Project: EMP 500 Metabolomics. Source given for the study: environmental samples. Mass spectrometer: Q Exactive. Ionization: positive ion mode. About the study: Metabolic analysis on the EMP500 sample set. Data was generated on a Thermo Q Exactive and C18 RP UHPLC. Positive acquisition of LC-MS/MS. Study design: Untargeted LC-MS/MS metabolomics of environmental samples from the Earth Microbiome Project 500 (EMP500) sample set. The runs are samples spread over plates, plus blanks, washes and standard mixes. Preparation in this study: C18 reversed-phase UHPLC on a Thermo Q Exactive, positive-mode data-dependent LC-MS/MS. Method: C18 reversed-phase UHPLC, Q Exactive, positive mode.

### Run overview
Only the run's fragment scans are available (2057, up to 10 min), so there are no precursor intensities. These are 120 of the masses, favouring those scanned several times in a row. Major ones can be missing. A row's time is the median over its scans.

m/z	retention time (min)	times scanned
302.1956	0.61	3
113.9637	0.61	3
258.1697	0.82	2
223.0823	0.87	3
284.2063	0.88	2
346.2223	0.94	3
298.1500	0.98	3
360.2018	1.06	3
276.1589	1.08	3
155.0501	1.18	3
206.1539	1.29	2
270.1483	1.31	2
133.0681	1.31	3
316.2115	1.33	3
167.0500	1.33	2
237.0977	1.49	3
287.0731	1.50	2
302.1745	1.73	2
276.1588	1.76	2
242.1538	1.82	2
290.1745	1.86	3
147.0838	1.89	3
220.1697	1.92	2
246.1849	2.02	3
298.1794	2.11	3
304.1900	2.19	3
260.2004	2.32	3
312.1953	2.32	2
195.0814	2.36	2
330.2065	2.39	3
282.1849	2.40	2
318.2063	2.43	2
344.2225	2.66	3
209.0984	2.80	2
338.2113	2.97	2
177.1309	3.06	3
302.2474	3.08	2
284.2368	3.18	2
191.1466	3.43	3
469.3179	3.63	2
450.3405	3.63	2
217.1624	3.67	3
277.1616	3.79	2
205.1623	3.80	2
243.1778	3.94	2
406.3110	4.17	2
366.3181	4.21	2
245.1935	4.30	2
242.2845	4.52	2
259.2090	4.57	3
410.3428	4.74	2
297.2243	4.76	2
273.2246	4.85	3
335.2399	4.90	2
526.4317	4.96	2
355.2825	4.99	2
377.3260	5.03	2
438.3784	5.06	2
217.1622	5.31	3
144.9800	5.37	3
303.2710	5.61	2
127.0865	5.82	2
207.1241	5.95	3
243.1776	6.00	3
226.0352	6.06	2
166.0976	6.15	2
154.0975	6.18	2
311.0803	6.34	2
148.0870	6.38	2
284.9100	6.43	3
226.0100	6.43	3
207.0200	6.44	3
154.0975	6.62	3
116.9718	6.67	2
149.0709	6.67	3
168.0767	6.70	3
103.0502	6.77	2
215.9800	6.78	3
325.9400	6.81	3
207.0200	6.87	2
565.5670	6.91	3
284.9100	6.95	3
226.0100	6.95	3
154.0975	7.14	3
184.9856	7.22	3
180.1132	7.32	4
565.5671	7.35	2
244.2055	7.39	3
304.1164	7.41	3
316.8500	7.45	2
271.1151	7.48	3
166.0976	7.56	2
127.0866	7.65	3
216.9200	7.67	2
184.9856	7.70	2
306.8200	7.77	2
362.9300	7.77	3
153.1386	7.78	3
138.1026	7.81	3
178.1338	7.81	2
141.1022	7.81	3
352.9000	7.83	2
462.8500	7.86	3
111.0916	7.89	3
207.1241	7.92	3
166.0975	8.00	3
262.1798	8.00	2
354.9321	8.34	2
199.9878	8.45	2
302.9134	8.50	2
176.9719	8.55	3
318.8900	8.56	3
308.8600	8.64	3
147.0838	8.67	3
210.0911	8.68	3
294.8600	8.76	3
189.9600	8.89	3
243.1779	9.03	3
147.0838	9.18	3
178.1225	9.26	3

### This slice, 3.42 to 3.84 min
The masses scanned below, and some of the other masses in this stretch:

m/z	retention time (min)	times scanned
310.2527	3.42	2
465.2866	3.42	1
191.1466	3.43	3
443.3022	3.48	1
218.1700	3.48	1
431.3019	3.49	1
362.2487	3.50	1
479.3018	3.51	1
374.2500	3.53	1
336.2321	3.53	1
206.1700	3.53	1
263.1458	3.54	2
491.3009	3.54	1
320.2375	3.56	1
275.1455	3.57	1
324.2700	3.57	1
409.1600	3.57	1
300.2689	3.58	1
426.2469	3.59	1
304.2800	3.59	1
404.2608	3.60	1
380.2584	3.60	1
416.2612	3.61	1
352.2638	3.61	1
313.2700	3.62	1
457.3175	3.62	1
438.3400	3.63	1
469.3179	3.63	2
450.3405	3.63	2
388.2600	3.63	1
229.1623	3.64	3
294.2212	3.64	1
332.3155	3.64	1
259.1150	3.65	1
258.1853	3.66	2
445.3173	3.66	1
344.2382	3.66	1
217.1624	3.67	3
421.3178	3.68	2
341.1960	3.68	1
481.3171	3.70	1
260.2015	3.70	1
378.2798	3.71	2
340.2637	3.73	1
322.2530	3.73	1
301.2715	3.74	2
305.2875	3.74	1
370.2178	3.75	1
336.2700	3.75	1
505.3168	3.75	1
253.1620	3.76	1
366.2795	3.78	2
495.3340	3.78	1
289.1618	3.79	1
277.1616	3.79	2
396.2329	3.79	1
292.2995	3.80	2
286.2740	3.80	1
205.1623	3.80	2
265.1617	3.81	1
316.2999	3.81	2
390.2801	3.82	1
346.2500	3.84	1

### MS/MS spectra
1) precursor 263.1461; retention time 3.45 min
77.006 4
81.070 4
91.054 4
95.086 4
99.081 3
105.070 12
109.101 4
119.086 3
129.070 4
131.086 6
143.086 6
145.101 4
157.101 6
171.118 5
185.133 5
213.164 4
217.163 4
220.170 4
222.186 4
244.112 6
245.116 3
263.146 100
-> Best ion formula, uncertain: C8H19N6O4+. The call may need more than this one scan.

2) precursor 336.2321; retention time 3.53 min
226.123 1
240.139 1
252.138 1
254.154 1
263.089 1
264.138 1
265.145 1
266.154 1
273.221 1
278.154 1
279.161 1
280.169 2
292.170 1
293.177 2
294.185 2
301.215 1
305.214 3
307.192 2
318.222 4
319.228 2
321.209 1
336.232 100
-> Ion formula C23H30NO+; adduct and structure open. (p = 0.99).
Peak formulas, by exact mass:
- 336.232 = precursor
- 321.209 = C22H27NO+•
- 319.228 = C23H29N+•
- 318.222 = C23H28N+
- 307.192 = C21H25NO+•
- 305.214 = C22H27N+•
- 294.185 = C20H24NO+
- 293.177 = C20H23NO+•
- 292.170 = C20H22NO+
- 280.169 = C19H22NO+
- 279.161 = C19H21NO+•
- 278.154 = C19H20NO+
- 266.154 = C18H20NO+
- 265.145 = C18H19NO+•
- 264.138 = C18H18NO+
- 254.154 = C17H20NO+
- 252.138 = C17H18NO+
- 240.139 = C16H18NO+
- 226.123 = C15H16NO+

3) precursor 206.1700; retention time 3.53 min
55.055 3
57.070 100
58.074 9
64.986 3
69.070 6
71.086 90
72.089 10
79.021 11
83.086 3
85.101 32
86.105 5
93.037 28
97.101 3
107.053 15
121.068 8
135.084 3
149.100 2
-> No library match. No formula scored well. Fragments with one fitting formula: 85.101 C6H13+, 71.086 C5H11+, 57.070 C4H9+.

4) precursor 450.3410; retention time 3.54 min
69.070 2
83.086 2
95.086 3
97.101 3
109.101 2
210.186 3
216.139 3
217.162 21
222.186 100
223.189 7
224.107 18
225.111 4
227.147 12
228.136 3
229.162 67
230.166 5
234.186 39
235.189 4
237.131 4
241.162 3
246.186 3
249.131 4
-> Best ion formula, uncertain: C24H52NO2S2+. Another ion of the same compound would help confirm this. (p = 0.67).
Peak formulas, by exact mass:
- 229.162 = C13H25OS+
- 227.147 = C13H23OS+
- 222.186 = C14H24NO+
- 217.162 = C12H25OS+

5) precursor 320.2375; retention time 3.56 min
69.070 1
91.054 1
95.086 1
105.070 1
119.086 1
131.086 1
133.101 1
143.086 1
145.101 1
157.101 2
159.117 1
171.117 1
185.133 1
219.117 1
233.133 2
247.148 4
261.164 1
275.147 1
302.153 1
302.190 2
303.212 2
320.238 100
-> Best ion formula, uncertain: C23H30N+. (p = 0.81).
Peak formulas, by exact mass:
- 320.238 = precursor
- 303.212 = C23H27+
- 261.164 = C20H21+
- 247.148 = C19H19+
- 233.133 = C18H17+
- 219.117 = C17H15+
- 185.133 = C14H17+
- 171.117 = C13H15+
- 159.117 = C12H15+
- 157.101 = C12H13+
- 145.101 = C11H13+
- 143.086 = C11H11+
- 133.101 = C10H13+
- 131.086 = C10H11+
- 119.086 = C9H11+
- 105.070 = C8H9+
- 95.086 = C7H11+
- 91.054 = C7H7+
- 69.070 = C5H9+

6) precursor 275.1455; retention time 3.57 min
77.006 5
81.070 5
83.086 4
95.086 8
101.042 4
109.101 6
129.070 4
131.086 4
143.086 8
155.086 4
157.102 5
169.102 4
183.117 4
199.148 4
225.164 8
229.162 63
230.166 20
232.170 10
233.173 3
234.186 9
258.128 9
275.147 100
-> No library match. No formula scored well. Fragments with one fitting formula: 169.102 C13H13+, 157.102 C12H13+, 155.086 C12H11+, 143.086 C11H11+, 131.086 C10H11+, 129.070 C10H9+, 109.101 C8H13+, 95.086 C7H11+, 83.086 C6H11+, 81.070 C6H9+.

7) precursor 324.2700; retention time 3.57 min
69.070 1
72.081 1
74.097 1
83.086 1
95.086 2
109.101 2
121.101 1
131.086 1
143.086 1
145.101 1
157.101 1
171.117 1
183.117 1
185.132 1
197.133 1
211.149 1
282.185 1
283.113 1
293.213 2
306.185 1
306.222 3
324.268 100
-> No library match. No formula scored well. Fragments with one fitting formula: 171.117 C13H15+, 157.101 C12H13+, 145.101 C11H13+, 143.086 C11H11+, 131.086 C10H11+, 121.101 C9H13+, 109.101 C8H13+, 95.086 C7H11+, 83.086 C6H11+, 74.097 C4H12N+, 72.081 C4H10N+, 69.070 C5H9+.

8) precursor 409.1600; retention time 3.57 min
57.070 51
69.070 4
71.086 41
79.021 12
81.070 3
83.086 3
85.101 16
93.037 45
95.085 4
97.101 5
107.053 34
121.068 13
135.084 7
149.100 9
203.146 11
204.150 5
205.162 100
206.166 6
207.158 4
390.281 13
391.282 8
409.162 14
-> Best ion formula, uncertain: C22H26NaO6+. This scan alone may not settle the call.

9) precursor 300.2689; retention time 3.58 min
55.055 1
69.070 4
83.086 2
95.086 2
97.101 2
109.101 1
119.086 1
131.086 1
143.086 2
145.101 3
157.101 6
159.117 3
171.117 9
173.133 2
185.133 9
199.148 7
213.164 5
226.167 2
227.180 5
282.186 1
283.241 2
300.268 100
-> Best ion formula, uncertain: C21H34N+. (p = 0.89).
Structure candidates for C21H33N [M+H]+, most likely first:
- 9% CCC1(C)CCCC2(C)c3ccc(C(C)C)cc3C(N)CC12
- 8% CCC(C)c1ccc2c(c1)CCC1C(C)(CN)CCCC21C
- 83% none of these
Peak formulas, by exact mass:
- 300.268 = precursor
- 283.241 = C21H31+
- 227.180 = C17H23+
- 213.164 = C16H21+
- 199.148 = C15H19+
- 185.133 = C14H17+
- 173.133 = C13H17+
- 171.117 = C13H15+
- 159.117 = C12H15+
- 157.101 = C12H13+
- 145.101 = C11H13+
- 143.086 = C11H11+
- 131.086 = C10H11+
- 119.086 = C9H11+
- 109.101 = C8H13+
- 97.101 = C7H13+
- 95.086 = C7H11+
- 83.086 = C6H11+
- 69.070 = C5H9+
- 55.055 = C4H7+

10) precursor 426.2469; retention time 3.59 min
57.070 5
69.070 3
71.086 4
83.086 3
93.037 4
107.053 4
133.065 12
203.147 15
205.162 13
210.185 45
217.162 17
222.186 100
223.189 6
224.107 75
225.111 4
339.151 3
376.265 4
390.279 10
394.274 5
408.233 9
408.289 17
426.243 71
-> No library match. Tentative formulas, best first: C26H36NO2S+, score 0.17. Fragments with one fitting formula: 57.070 C4H9+.

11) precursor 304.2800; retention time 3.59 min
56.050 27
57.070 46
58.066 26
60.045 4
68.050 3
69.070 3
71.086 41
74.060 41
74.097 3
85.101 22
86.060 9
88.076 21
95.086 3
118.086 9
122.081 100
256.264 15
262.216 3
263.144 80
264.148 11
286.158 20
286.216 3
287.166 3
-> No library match. No formula scored well. Fragments with one fitting formula: 88.076 C4H10NO+, 86.060 C4H8NO+, 85.101 C6H13+, 74.060 C3H8NO+, 71.086 C5H11+, 58.066 C3H8N+, 57.070 C4H9+, 56.050 C3H6N+.

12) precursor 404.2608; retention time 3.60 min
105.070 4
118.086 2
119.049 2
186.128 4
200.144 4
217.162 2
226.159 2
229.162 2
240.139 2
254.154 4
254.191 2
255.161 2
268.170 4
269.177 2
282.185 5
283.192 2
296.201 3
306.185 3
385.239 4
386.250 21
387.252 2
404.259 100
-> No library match. Tentative formulas, best first: C27H34NO2+, score 0.74; C24H38NO2S+, score 0.09. If right, neutral C27H33NO2, [M+H]+. Assuming C27H34NO2+: peaks explained: 386.250 C27H32NO+, 306.185 C21H24NO+, 296.201 C20H26NO+, 282.185 C19H24NO+, 268.170 C18H22NO+, 254.191 C18H24N+, 254.154 C17H20NO+, 240.139 C16H18NO+, 226.159 C16H20N+, 200.144 C14H18N+, 186.128 C13H16N+, 119.049 C8H7O+, 118.086 C5H12NO2+, 105.070 C8H9+. Losses from the precursor: H2O to 386.250.

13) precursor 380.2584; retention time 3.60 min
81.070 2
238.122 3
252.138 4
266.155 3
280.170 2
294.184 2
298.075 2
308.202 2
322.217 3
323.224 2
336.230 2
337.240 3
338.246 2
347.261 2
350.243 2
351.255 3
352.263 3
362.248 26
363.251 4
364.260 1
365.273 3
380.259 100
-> Likely formula C25H33NO2 ([M+H]+, ion C25H34NO2+). (p = 0.72).
Structure candidates for C25H33NO2 [M+H]+, most likely first:
- 13% CC1(C)CC2(CCCN(CC(O)(c3ccccc3)c3ccccc3)C2)CCO1
- 87% none of these
Peak formulas, by exact mass:
- 380.259 = precursor
- 362.248 = C25H32NO+
- 352.263 = C24H34NO+
- 351.255 = C24H33NO+•
- 337.240 = C23H31NO+•
- 322.217 = C22H28NO+
- 308.202 = C21H26NO+
- 294.184 = C20H24NO+
- 280.170 = C19H22NO+
- 266.155 = C18H20NO+
- 252.138 = C17H18NO+
- 238.122 = C16H16NO+
- 81.070 = C6H9+

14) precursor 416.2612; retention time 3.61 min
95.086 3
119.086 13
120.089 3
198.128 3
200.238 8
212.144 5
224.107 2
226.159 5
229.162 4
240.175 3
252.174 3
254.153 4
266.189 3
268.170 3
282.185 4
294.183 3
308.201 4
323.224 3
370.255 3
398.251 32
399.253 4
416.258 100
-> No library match. Tentative formulas, best first: C25H38NO2S+, score 0.78. Assuming C25H38NO2S+: assigned ions: 398.251 C25H36NOS+, 370.255 C24H36NS+, 308.201 C21H26NO+, 282.185 C19H24NO+, 268.170 C18H22NO+, 266.189 C19H24N+, 254.153 C17H20NO+, 252.174 C18H22N+, 240.175 C17H22N+, 229.162 C13H25OS+, 226.159 C16H20N+, 224.107 C15H14NO+, 212.144 C15H18N+, 200.238 C13H30N+, 198.128 C14H16N+, 119.086 C9H11+, 95.086 C7H11+. Losses from the precursor: H2O to 398.251.

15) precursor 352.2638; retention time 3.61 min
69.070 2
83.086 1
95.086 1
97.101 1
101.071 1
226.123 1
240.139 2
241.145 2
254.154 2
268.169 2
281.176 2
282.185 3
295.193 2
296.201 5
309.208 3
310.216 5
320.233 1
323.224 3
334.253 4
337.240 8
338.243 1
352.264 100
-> Best ion formula, uncertain: C24H34NO+. (p = 0.82).
Peak formulas, by exact mass:
- 352.264 = precursor
- 337.240 = C23H31NO+•
- 334.253 = C24H32N+
- 323.224 = C22H29NO+•
- 310.216 = C21H28NO+
- 309.208 = C21H27NO+•
- 296.201 = C20H26NO+
- 295.193 = C20H25NO+•
- 282.185 = C19H24NO+
- 281.176 = C19H23NO+•
- 268.169 = C18H22NO+
- 254.154 = C17H20NO+
- 240.139 = C16H18NO+
- 226.123 = C15H16NO+
- 97.101 = C7H13+
- 95.086 = C7H11+
- 83.086 = C6H11+
- 69.070 = C5H9+

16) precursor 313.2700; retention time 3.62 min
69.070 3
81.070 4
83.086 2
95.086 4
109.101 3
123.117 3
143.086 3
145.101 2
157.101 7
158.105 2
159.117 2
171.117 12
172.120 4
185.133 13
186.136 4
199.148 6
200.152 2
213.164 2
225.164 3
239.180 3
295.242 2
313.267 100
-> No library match. No formula scored well. Fragments with one fitting formula: 109.101 C8H13+, 95.086 C7H11+, 83.086 C6H11+, 81.070 C6H9+, 69.070 C5H9+.

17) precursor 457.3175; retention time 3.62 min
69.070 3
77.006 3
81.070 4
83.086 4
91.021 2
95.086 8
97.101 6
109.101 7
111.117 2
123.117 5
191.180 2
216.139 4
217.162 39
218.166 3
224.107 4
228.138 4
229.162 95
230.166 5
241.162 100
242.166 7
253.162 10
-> Best ion formula, uncertain: C26H49O2S2+. Another ion of the same compound would help confirm this. (p = 0.61).
Peak formulas, by exact mass:
- 253.162 = C15H25OS+
- 241.162 = C14H25OS+
- 229.162 = C13H25OS+
- 217.162 = C12H25OS+
- 123.117 = C9H15+
- 109.101 = C8H13+
- 97.101 = C7H13+
- 95.086 = C7H11+
- 83.086 = C6H11+
- 81.070 = C6H9+

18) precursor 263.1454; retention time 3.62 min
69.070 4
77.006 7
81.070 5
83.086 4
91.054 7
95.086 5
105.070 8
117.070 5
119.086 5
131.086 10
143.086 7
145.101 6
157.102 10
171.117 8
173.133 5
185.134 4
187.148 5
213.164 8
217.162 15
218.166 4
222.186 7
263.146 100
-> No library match. No formula scored well. Fragments with one fitting formula: 173.133 C13H17+, 171.117 C13H15+, 157.102 C12H13+, 145.101 C11H13+, 143.086 C11H11+, 131.086 C10H11+, 119.086 C9H11+, 117.070 C9H9+, 105.070 C8H9+, 95.086 C7H11+, 91.054 C7H7+, 83.086 C6H11+, 81.070 C6H9+, 69.070 C5H9+.

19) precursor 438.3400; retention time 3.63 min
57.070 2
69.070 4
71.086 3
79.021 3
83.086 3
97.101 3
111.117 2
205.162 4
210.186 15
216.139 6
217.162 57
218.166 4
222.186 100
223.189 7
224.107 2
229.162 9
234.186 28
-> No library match. Tentative formulas, best first: C26H48NO2S+, score 0.81. If right, neutral C26H47NO2S, [M+H]+. Assuming C26H48NO2S+: fragments: 234.186 C15H24NO+, 229.162 C13H25OS+, 222.186 C14H24NO+, 217.162 C12H25OS+, 216.139 C14H18NO+, 210.186 C13H24NO+, 205.162 C11H25OS+.

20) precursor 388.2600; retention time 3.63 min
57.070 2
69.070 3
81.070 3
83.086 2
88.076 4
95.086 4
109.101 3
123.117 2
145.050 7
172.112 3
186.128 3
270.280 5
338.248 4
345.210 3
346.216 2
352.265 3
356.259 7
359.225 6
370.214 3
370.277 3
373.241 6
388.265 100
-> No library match. No formula scored well. Fragments with one fitting formula: 172.112 C12H14N+, 123.117 C9H15+, 109.101 C8H13+, 95.086 C7H11+, 88.076 C4H10NO+, 83.086 C6H11+, 81.070 C6H9+, 69.070 C5H9+, 57.070 C4H9+.

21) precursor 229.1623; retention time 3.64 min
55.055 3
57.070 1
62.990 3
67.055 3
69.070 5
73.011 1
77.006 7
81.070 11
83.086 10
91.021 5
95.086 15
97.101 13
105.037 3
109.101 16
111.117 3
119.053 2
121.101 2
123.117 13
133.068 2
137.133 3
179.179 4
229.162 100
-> Likely formula C13H24OS ([M+H]+, ion C13H25OS+). (p = 0.81).
Peak formulas, by exact mass:
- 229.162 = precursor
- 179.179 = C13H23+
- 137.133 = C10H17+
- 133.068 = C6H13OS+
- 123.117 = C9H15+
- 121.101 = C9H13+
- 119.053 = C5H11OS+
- 111.117 = C8H15+
- 109.101 = C8H13+
- 105.037 = C4H9OS+
- 97.101 = C7H13+
- 95.086 = C7H11+
- 91.021 = C3H7OS+
- 83.086 = C6H11+
- 81.070 = C6H9+
- 77.006 = C2H5OS+
- 73.011 = C3H5S+
- 69.070 = C5H9+
- 67.055 = C5H7+
- 62.990 = CH3OS+
- 57.070 = C4H9+
- 55.055 = C4H7+

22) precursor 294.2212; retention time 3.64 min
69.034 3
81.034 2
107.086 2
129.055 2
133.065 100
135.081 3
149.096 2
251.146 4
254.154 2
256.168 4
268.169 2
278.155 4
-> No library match. Tentative formulas, best first: C13H32N3O2S+, score 0.08.

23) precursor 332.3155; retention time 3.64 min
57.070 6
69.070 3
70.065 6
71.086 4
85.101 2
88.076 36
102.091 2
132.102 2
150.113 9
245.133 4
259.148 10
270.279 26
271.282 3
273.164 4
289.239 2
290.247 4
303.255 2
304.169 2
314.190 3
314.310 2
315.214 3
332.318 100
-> Best ion formula, uncertain: C19H42NO3+. (p = 0.75).
Peak formulas, by exact mass:
- 332.318 = precursor
- 270.279 = C17H36NO+
- 150.113 = C6H16NO3+
- 132.102 = C6H14NO2+
- 102.091 = C5H12NO+
- 88.076 = C4H10NO+
- 85.101 = C6H13+
- 71.086 = C5H11+
- 70.065 = C4H8N+
- 69.070 = C5H9+
- 57.070 = C4H9+

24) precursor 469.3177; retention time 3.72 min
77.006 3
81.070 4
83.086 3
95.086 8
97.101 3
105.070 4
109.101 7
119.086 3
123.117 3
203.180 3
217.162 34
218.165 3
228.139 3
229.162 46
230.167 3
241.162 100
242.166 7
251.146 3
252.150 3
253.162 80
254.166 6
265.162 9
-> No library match. No formula scored well. Fragments with one fitting formula: 109.101 C8H13+, 95.086 C7H11+.

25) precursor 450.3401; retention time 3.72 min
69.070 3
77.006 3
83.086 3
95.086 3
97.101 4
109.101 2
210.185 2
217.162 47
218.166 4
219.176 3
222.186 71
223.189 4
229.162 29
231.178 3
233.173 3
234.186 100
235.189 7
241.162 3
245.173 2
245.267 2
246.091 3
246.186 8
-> Best ion formula, uncertain: C24H52NO2S2+. Another ion of the same compound would help confirm this. (p = 0.66).
Peak formulas, by exact mass:
- 229.162 = C13H25OS+
- 222.186 = C14H24NO+
- 217.162 = C12H25OS+
- 97.101 = C7H13+

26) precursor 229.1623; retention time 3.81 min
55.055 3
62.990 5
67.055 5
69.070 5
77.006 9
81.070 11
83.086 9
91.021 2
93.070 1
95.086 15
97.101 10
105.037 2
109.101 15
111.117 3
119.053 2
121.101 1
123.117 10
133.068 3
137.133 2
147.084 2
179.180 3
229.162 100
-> Likely formula C13H24OS ([M+H]+, ion C13H25OS+). (p = 0.81).
Peak formulas, by exact mass:
- 229.162 = precursor
- 179.180 = C13H23+
- 147.084 = C7H15OS+
- 137.133 = C10H17+
- 133.068 = C6H13OS+
- 123.117 = C9H15+
- 121.101 = C9H13+
- 119.053 = C5H11OS+
- 111.117 = C8H15+
- 109.101 = C8H13+
- 105.037 = C4H9OS+
- 97.101 = C7H13+
- 95.086 = C7H11+
- 93.070 = C7H9+
- 91.021 = C3H7OS+
- 83.086 = C6H11+
- 81.070 = C6H9+
- 77.006 = C2H5OS+
- 69.070 = C5H9+
- 67.055 = C5H7+
- 62.990 = CH3OS+
- 55.055 = C4H7+

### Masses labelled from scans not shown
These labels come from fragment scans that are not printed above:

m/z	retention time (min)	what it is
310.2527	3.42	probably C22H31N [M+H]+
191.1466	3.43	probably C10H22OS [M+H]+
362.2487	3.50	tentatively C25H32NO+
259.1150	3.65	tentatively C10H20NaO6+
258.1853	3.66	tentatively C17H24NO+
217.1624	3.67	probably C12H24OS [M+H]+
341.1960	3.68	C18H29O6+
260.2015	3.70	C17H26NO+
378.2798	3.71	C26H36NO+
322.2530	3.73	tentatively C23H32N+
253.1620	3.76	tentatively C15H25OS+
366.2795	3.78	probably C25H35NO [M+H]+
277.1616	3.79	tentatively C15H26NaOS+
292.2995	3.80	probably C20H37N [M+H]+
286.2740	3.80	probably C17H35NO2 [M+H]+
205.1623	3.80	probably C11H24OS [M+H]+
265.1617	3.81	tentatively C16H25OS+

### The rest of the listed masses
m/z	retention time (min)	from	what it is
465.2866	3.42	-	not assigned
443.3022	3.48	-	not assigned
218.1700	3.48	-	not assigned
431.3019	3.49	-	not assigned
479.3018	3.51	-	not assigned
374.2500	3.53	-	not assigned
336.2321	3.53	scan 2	C23H30NO+
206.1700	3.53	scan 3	not assigned
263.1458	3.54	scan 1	tentatively C8H19N6O4+
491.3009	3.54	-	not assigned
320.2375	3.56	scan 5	tentatively C23H30N+
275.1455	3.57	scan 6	not assigned
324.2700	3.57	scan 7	not assigned
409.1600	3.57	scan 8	tentatively C22H26NaO6+
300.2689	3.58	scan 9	tentatively C21H34N+
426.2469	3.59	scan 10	not assigned
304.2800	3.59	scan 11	not assigned
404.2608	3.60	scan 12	not assigned
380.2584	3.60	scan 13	probably C25H33NO2 [M+H]+
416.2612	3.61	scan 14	not assigned
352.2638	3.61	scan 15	tentatively C24H34NO+
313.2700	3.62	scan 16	not assigned
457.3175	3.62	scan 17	tentatively C26H49O2S2+
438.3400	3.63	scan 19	not assigned
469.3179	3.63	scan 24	not assigned
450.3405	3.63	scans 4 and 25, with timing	probably [2M+NH4]+ of the molecule that gives 217.1624 (C12H24OS)
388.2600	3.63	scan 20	not assigned
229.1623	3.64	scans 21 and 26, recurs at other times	probably C13H24OS [M+H]+ (perhaps background, or a peak's tail)
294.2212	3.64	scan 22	not assigned
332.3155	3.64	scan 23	tentatively C19H42NO3+
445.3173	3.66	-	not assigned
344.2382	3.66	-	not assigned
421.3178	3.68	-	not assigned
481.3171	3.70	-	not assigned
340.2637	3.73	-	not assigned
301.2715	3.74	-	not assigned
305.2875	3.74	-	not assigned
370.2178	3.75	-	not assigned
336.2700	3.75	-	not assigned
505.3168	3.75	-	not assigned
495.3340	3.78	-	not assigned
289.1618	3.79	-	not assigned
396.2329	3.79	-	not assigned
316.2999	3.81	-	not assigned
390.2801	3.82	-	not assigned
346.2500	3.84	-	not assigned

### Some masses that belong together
- At 3.67 min, 2 masses probably come from one molecule, C12H24OS: 217.1624 [M+H]+ and 450.3405 [2M+NH4]+.